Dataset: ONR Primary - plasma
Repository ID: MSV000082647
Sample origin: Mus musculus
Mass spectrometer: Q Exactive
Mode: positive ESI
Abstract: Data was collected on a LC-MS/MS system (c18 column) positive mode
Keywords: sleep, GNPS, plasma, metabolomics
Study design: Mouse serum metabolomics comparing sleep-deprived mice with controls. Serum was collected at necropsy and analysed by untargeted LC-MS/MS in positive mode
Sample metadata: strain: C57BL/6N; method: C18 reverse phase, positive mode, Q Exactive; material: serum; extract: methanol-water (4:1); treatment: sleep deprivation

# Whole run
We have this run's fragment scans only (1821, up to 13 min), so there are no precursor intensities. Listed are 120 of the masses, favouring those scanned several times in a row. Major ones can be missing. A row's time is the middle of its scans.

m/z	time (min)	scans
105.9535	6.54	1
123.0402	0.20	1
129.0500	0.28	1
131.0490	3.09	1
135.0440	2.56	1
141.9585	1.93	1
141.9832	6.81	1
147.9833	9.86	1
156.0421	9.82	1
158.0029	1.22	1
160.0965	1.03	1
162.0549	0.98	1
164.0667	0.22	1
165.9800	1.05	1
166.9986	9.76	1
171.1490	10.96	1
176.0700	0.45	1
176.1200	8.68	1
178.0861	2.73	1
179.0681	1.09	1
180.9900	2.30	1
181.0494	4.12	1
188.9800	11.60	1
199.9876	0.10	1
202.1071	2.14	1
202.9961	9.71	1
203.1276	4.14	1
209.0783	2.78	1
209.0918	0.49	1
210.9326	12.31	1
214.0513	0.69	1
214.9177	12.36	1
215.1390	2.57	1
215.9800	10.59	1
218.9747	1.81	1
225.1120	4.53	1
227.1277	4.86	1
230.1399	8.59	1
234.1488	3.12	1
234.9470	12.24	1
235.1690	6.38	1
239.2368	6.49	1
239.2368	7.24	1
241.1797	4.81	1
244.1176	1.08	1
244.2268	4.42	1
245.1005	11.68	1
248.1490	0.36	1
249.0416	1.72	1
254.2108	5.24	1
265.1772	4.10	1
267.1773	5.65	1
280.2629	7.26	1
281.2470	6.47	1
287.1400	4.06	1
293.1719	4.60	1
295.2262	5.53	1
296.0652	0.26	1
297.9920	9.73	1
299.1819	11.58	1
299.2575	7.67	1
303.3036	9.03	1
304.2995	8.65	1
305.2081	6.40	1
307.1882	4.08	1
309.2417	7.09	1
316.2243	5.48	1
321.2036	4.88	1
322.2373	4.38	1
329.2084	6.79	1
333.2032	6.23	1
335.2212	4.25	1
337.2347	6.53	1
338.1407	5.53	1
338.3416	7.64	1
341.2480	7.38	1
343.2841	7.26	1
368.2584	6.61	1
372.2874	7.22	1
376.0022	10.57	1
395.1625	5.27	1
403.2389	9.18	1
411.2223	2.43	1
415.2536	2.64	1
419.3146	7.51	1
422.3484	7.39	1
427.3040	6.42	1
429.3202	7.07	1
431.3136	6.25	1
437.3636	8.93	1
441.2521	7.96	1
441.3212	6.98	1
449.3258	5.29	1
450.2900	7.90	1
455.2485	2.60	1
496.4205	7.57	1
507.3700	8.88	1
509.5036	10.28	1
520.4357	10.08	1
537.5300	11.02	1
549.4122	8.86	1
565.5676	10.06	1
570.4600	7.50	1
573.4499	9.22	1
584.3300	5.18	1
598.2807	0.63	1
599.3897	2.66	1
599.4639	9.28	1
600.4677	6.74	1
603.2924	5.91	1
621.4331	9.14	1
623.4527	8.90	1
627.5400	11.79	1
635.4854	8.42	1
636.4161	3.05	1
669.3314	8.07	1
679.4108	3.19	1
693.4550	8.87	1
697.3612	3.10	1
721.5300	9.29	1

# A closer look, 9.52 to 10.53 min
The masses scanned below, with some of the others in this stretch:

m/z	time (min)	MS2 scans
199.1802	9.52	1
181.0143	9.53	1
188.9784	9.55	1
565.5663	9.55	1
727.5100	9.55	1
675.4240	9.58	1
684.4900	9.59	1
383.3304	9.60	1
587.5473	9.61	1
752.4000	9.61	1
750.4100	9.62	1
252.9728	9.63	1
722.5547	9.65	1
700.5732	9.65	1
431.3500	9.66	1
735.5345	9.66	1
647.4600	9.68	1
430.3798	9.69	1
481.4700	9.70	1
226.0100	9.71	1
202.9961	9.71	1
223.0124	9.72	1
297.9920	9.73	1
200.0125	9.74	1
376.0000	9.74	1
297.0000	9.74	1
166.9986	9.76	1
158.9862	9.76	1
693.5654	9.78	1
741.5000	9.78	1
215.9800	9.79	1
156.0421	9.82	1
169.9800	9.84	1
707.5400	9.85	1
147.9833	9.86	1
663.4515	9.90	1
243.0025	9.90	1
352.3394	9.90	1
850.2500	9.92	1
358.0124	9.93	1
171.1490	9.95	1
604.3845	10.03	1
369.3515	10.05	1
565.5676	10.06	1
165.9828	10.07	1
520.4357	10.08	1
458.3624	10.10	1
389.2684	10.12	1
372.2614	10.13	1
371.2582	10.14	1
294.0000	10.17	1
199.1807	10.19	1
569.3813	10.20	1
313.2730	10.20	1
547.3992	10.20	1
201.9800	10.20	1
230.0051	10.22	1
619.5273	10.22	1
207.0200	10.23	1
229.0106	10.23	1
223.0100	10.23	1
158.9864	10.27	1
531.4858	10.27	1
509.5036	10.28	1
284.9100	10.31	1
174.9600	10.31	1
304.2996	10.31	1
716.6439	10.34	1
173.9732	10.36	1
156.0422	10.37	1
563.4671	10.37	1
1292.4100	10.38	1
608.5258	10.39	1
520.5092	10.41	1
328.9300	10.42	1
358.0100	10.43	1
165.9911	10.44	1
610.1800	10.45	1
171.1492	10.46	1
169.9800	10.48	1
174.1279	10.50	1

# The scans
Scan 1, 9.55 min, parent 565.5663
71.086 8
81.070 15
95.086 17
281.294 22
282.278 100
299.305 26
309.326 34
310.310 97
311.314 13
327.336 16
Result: Likely N-[2-(hexadecanoylamino)ethyl]octadecanamide, CCCCCCCCCCCCCCCCCC(=O)NCCNC(=O)CCCCCCCCCCCCCCC or a close isomer (C36H72N2O2, [M+H]+).
Peaks:
  71.086 C5H11+
  81.070 C6H9+
  95.086 C7H11+
  282.278 C18H36NO+
  299.305 C18H39N2O+
  309.326 C20H41N2+
  310.310 C20H40NO+
  327.336 C20H43N2O+

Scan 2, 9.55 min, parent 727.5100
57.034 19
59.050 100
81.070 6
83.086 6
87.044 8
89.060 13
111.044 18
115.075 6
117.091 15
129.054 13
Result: Small ions: 129.054 C6H9O3+, 117.091 C6H13O2+, 115.075 C6H11O2+, 111.044 C6H7O2+, 89.060 C4H9O2+, 87.044 C4H7O2+, 83.086 C6H11+, 81.070 C6H9+, 59.050 C3H7O+, 57.034 C3H5O+. No formula scored well. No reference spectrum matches.

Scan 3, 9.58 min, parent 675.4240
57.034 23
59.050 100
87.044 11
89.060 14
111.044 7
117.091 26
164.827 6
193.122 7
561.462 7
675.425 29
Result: Small ions: 117.091 C6H13O2+, 111.044 C6H7O2+, 89.060 C4H9O2+, 87.044 C4H7O2+, 59.050 C3H7O+, 57.034 C3H5O+. No formula scored well. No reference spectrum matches.

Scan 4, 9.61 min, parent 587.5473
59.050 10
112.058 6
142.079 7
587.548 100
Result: Comes out with scan 1, and together they fit one molecule, C36H72N2O2, as [M+H]+ there and [M+Na]+ here. The ion is then C36H72N2NaO2+.

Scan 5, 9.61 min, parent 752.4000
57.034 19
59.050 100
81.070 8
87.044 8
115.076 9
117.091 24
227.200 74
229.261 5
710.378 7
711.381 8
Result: Small ions: 117.091 C6H13O2+, 115.076 C6H11O2+, 87.044 C4H7O2+, 81.070 C6H9+, 59.050 C3H7O+. Tentative formulas, best first: C42H58NO11+, score 0.48. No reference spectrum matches.

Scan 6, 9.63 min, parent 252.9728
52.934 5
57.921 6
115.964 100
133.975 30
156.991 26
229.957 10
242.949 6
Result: Likely inorganic or metal-containing ion.

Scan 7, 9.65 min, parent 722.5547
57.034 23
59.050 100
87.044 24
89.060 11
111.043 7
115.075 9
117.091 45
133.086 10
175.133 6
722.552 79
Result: Likely the lipid HexCer 34:1;O2 (C40H77NO8, [M+Na]+). This ion alone may not settle the call.
Peaks:
  57.034 C3H5O+
  59.050 C3H7O+
  87.044 C4H7O2+
  111.043 C6H7O2+
  115.075 C6H11O2+
  117.091 C6H13O2+
  175.133 C9H19O3+
  722.552 C40H77NNaO8+ (precursor)

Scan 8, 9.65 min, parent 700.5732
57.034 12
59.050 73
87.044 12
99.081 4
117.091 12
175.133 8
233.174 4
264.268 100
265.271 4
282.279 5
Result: Comes out with scan 7, and the two masses fit one molecule, C40H77NO8, as [M+Na]+ there and [M+H]+ here. Level 3: HexCer 18:1;O2/16:0 | C40H77NO8 | [M+H]+.
Peaks:
  57.034 C3H5O+
  59.050 C3H7O+
  87.044 C4H7O2+
  99.081 C6H11O+
  117.091 C6H13O2+
  175.133 C9H19O3+
  233.174 C12H25O4+
  264.268 C18H34N+
  282.279 C18H36NO+

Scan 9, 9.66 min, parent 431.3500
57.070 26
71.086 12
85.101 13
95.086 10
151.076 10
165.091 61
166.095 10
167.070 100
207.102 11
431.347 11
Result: Best ion formula, uncertain: C28H47O3+.
Possible structures for C28H46O3 [M+H]+ (probability):
  CC(=CCC1=C(O)C(C)=C(C)C(=O)C1=O)CCCC(C)CCCC(C)CCCC(C)C 0.09
  CC1=C(C)C2=C(CCC(C)(CCCC(C)CCCC(C)CCCC(C)C)O2)C(=O)C1=O 0.07
  COC1=C(CC=C(C)CCCC(C)CCCC(C)CCCC(C)C)C(=O)C(C)=CC1=O 0.04
  Cc1c(O)cc2c(c1C)OC(C)(CCCC(C)CCCC(C)CCCC(C)C)CC2=O 0.03
  other 0.77
Peaks:
  57.070 C4H9+
  71.086 C5H11+
  85.101 C6H13+
  95.086 C7H11+
  151.076 C9H11O2+
  165.091 C10H13O2+
  167.070 C9H11O3+
  207.102 C12H15O3+
  431.347 C28H47O3+ (precursor)

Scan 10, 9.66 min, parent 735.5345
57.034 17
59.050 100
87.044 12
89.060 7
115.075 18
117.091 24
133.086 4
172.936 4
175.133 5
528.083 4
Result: Tentative formulas, best first: C50H71O4+, score 0.62. Top candidate: [M+H]+ of C50H70O4. Assuming C50H71O4+: peaks explained: 175.133 C9H19O3+, 117.091 C6H13O2+, 115.075 C6H11O2+, 87.044 C4H7O2+, 59.050 C3H7O+, 57.034 C3H5O+. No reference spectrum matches.

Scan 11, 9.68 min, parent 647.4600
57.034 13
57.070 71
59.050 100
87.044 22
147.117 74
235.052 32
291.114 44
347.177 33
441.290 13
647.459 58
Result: Ion C42H64O3P+, likely [M+H]+ of C42H63O3P; structure open. Class: Benzene and substituted derivatives. A better scan would help confirm this.
Peaks:
  57.070 C4H9+
  147.117 C11H15+
  235.052 C12H12O3P+
  291.114 C16H20O3P+
  347.177 C20H28O3P+
  647.459 C42H64O3P+ (precursor)

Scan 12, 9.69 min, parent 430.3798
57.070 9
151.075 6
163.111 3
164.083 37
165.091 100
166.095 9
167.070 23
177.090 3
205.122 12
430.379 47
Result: Small ions: 165.091 C10H13O2+, 57.070 C4H9+. No formula scored well. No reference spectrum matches.

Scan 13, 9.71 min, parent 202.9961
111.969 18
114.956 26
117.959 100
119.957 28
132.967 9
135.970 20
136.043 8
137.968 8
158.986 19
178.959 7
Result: Likely inorganic or metal-containing ion.

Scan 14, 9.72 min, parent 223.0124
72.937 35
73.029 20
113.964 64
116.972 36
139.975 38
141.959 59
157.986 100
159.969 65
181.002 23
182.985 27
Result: Likely inorganic or metal-containing ion.

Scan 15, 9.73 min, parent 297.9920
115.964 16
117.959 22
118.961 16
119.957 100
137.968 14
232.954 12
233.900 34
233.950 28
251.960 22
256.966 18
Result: Likely inorganic or metal-containing ion.

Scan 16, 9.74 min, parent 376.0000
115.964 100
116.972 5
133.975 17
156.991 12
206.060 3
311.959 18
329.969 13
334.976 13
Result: Likely inorganic or metal-containing ion.

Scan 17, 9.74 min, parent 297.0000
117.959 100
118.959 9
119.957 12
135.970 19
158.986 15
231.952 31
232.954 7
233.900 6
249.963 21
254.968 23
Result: Likely inorganic or metal-containing ion.

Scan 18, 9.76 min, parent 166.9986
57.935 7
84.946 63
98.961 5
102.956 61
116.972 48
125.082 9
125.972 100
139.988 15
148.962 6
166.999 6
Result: Likely inorganic or metal-containing ion.

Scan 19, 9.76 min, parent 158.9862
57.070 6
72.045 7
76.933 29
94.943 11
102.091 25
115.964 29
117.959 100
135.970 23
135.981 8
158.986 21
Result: Likely inorganic or metal-containing ion.

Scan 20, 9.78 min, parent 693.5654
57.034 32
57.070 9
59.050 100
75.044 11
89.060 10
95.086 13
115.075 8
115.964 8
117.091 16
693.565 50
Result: Best ion formula, uncertain: C40H78NaO7+.
Peaks:
  57.034 C3H5O+
  57.070 C4H9+
  59.050 C3H7O+
  75.044 C3H7O2+
  95.086 C7H11+
  115.075 C6H11O2+
  117.091 C6H13O2+
  693.565 C40H78NaO7+ (precursor)

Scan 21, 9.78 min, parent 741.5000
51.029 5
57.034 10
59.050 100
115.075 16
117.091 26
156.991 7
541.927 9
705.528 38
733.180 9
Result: Small ions: 117.091 C6H13O2+, 115.075 C6H11O2+, 59.050 C3H7O+, 57.034 C3H5O+. No formula scored well. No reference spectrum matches.

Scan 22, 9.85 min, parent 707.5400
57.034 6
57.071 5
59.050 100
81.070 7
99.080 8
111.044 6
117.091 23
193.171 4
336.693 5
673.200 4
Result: Small ions: 117.091 C6H13O2+, 111.044 C6H7O2+, 99.080 C6H11O+, 81.070 C6H9+, 59.050 C3H7O+, 57.034 C3H5O+. No formula scored well. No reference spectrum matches.

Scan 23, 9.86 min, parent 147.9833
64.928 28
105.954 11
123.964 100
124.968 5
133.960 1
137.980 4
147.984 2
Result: Likely inorganic or metal-containing ion.

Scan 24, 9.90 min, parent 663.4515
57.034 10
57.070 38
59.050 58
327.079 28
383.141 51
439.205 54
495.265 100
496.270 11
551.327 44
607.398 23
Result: Small ions: 59.050 C3H7O+, 57.070 C4H9+. Tentative formulas, best first: C44H59N2O3+, score 0.21. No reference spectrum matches.

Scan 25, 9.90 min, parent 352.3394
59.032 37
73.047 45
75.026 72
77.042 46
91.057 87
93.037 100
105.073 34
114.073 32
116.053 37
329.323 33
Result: No formula scored well. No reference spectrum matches.

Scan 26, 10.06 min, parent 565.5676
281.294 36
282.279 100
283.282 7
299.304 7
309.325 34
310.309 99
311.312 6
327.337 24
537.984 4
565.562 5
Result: Likely N-[2-(hexadecanoylamino)ethyl]octadecanamide, CCCCCCCCCCCCCCCCCC(=O)NCCNC(=O)CCCCCCCCCCCCCCC or a close isomer (C36H72N2O2, [M+H]+). Class: Fatty Acyls.
Peaks:
  281.294 C18H37N2+
  282.279 C18H36NO+
  310.309 C20H40NO+
  327.337 C20H43N2O+
  565.562 C36H73N2O2+ (precursor)

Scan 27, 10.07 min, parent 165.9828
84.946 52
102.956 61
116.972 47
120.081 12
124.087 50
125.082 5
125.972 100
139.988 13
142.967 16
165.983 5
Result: Likely inorganic or metal-containing ion.

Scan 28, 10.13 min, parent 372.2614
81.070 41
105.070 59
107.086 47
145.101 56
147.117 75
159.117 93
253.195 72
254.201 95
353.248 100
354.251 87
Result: The ion is C24H35O3+. Class: Steroids and steroid derivatives. The selected precursor is its M+1 isotope peak.

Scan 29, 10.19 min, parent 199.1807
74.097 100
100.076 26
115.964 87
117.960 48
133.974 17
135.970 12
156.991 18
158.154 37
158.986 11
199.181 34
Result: Best ion formula, uncertain: C11H23N2O+.

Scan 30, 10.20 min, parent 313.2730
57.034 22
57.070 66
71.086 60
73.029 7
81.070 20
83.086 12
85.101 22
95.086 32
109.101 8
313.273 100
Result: Likely the lipid MG 16:0 (C19H38O4, [M+H-H2O]+).
Peaks:
  57.034 C3H5O+
  57.070 C4H9+
  71.086 C5H11+
  73.029 C3H5O2+
  81.070 C6H9+
  83.086 C6H11+
  85.101 C6H13+
  95.086 C7H11+
  109.101 C8H13+
  313.273 C19H37O3+ (precursor)

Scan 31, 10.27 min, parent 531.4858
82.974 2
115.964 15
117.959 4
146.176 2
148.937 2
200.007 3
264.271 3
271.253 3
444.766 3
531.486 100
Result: The ion is C32H64N2NaO2+. This ion alone may not settle the call.

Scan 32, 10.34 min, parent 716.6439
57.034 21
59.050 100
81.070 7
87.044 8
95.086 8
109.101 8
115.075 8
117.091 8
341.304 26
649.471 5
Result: Small ions: 117.091 C6H13O2+, 115.075 C6H11O2+, 109.101 C8H13+, 95.086 C7H11+, 87.044 C4H7O2+, 81.070 C6H9+, 59.050 C3H7O+, 57.034 C3H5O+. No formula scored well. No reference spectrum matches.

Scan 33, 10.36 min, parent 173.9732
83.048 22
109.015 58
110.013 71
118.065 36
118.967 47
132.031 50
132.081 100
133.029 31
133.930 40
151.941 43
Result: No formula scored well. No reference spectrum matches.

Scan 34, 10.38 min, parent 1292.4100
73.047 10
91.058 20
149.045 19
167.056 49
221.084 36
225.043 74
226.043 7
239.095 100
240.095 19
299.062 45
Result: Likely siloxane background ion.

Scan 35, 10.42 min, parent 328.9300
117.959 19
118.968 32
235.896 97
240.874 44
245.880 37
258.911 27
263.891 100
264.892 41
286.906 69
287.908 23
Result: Likely inorganic or metal-containing ion.

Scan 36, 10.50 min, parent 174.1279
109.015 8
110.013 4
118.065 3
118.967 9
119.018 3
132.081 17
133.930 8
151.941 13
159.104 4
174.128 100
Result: Tentatively 2,2,4-Trimethyl-1,2-dihydroquinoline, CC1=CC(C)(C)Nc2ccccc21 (C12H15N, [M+H]+).

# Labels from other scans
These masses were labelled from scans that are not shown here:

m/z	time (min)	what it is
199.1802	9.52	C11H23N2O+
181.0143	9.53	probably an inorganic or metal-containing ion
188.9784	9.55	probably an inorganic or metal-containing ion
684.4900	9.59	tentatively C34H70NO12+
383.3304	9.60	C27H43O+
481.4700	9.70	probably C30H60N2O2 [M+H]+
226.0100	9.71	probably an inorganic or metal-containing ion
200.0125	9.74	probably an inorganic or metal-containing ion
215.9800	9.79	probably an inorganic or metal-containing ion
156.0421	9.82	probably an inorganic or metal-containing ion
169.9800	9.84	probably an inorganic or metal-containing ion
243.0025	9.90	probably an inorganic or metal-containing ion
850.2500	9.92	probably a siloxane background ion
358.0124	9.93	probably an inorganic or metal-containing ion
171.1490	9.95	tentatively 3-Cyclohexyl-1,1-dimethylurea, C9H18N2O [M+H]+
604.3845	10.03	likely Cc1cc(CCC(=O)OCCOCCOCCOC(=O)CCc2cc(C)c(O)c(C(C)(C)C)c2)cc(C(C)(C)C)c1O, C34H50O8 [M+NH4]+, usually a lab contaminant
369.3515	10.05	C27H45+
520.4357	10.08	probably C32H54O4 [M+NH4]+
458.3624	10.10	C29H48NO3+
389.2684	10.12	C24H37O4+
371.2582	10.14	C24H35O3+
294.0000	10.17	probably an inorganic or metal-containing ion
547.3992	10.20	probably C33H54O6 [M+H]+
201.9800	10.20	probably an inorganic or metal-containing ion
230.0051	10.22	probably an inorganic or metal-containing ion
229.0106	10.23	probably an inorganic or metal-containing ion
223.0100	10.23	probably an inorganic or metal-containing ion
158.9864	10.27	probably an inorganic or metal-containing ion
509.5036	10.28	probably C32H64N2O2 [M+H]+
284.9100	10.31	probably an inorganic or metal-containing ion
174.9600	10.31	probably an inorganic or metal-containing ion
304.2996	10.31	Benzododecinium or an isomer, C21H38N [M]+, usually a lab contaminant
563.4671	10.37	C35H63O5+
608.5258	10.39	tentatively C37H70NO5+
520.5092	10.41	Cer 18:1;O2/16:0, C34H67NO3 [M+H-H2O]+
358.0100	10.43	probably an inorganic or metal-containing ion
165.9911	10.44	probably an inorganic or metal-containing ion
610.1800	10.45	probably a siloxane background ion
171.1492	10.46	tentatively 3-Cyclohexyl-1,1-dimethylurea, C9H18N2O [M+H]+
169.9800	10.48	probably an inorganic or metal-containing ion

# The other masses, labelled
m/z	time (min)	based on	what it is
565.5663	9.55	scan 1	likely N-[2-(hexadecanoylamino)ethyl]octadecanamide or an isomer, C36H72N2O2 [M+H]+, usually a lab contaminant
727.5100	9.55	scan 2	unlabelled
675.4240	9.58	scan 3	unlabelled
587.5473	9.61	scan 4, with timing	probably [M+Na]+ of the molecule that gives 565.5663 (likely N-[2-(hexadecanoylamino)ethyl]octadecanamide or an isomer), usually a lab contaminant
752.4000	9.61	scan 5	unlabelled
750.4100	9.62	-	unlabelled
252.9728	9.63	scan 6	probably an inorganic or metal-containing ion
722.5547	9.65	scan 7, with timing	probably [M+Na]+ of the molecule that gives 700.5732 (HexCer 18:1;O2/16:0)
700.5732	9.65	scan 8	HexCer 18:1;O2/16:0, C40H77NO8 [M+H]+
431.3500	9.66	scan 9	tentatively C28H47O3+
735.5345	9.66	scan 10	unlabelled
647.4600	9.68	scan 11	probably C42H63O3P [M+H]+
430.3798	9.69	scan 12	unlabelled
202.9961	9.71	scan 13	probably an inorganic or metal-containing ion
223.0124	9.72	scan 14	probably an inorganic or metal-containing ion
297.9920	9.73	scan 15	probably an inorganic or metal-containing ion
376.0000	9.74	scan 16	probably an inorganic or metal-containing ion
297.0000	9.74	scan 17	probably an inorganic or metal-containing ion
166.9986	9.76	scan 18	probably an inorganic or metal-containing ion
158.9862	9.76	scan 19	probably an inorganic or metal-containing ion
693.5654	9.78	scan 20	tentatively C40H78NaO7+
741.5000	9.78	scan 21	unlabelled
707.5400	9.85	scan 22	unlabelled
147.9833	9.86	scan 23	probably an inorganic or metal-containing ion
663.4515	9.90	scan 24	unlabelled
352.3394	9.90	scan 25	unlabelled
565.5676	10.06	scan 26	likely N-[2-(hexadecanoylamino)ethyl]octadecanamide or an isomer, C36H72N2O2 [M+H]+, usually a lab contaminant
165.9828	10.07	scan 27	probably an inorganic or metal-containing ion
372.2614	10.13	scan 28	perhaps an isotope peak of C24H35O3+
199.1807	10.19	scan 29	tentatively C11H23N2O+
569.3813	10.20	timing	probably [M+Na]+ of the molecule that gives 547.3992 (C33H54O6)
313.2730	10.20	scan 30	likely MG 16:0, C19H38O4 [M+H-H2O]+
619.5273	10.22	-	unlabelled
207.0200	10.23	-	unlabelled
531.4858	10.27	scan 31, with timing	probably [M+Na]+ of the molecule that gives 509.5036 (C32H64N2O2)
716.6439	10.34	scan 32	unlabelled
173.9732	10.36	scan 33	unlabelled
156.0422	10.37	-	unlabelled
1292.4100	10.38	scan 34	probably a siloxane background ion
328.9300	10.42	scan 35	probably an inorganic or metal-containing ion
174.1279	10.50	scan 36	tentatively 2,2,4-Trimethyl-1,2-dihydroquinoline, C12H15N [M+H]+, usually a lab contaminant

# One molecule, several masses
- At 9.55 min, 2 masses probably come from one molecule, likely N-[2-(hexadecanoylamino)ethyl]octadecanamide or an isomer (C36H72N2O2), usually a lab contaminant: 565.5663 [M+H]+ and 587.5473 [M+Na]+.
- At 9.65 min, 2 masses probably come from one molecule, HexCer 18:1;O2/16:0 (C40H77NO8): 700.5732 [M+H]+ and 722.5547 [M+Na]+.
- At 10.20 min, 2 masses probably come from one molecule, C33H54O6: 547.3992 [M+H]+ and 569.3813 [M+Na]+.
- At 10.28 min, 2 masses probably come from one molecule, C32H64N2O2: 509.5036 [M+H]+ and 531.4858 [M+Na]+.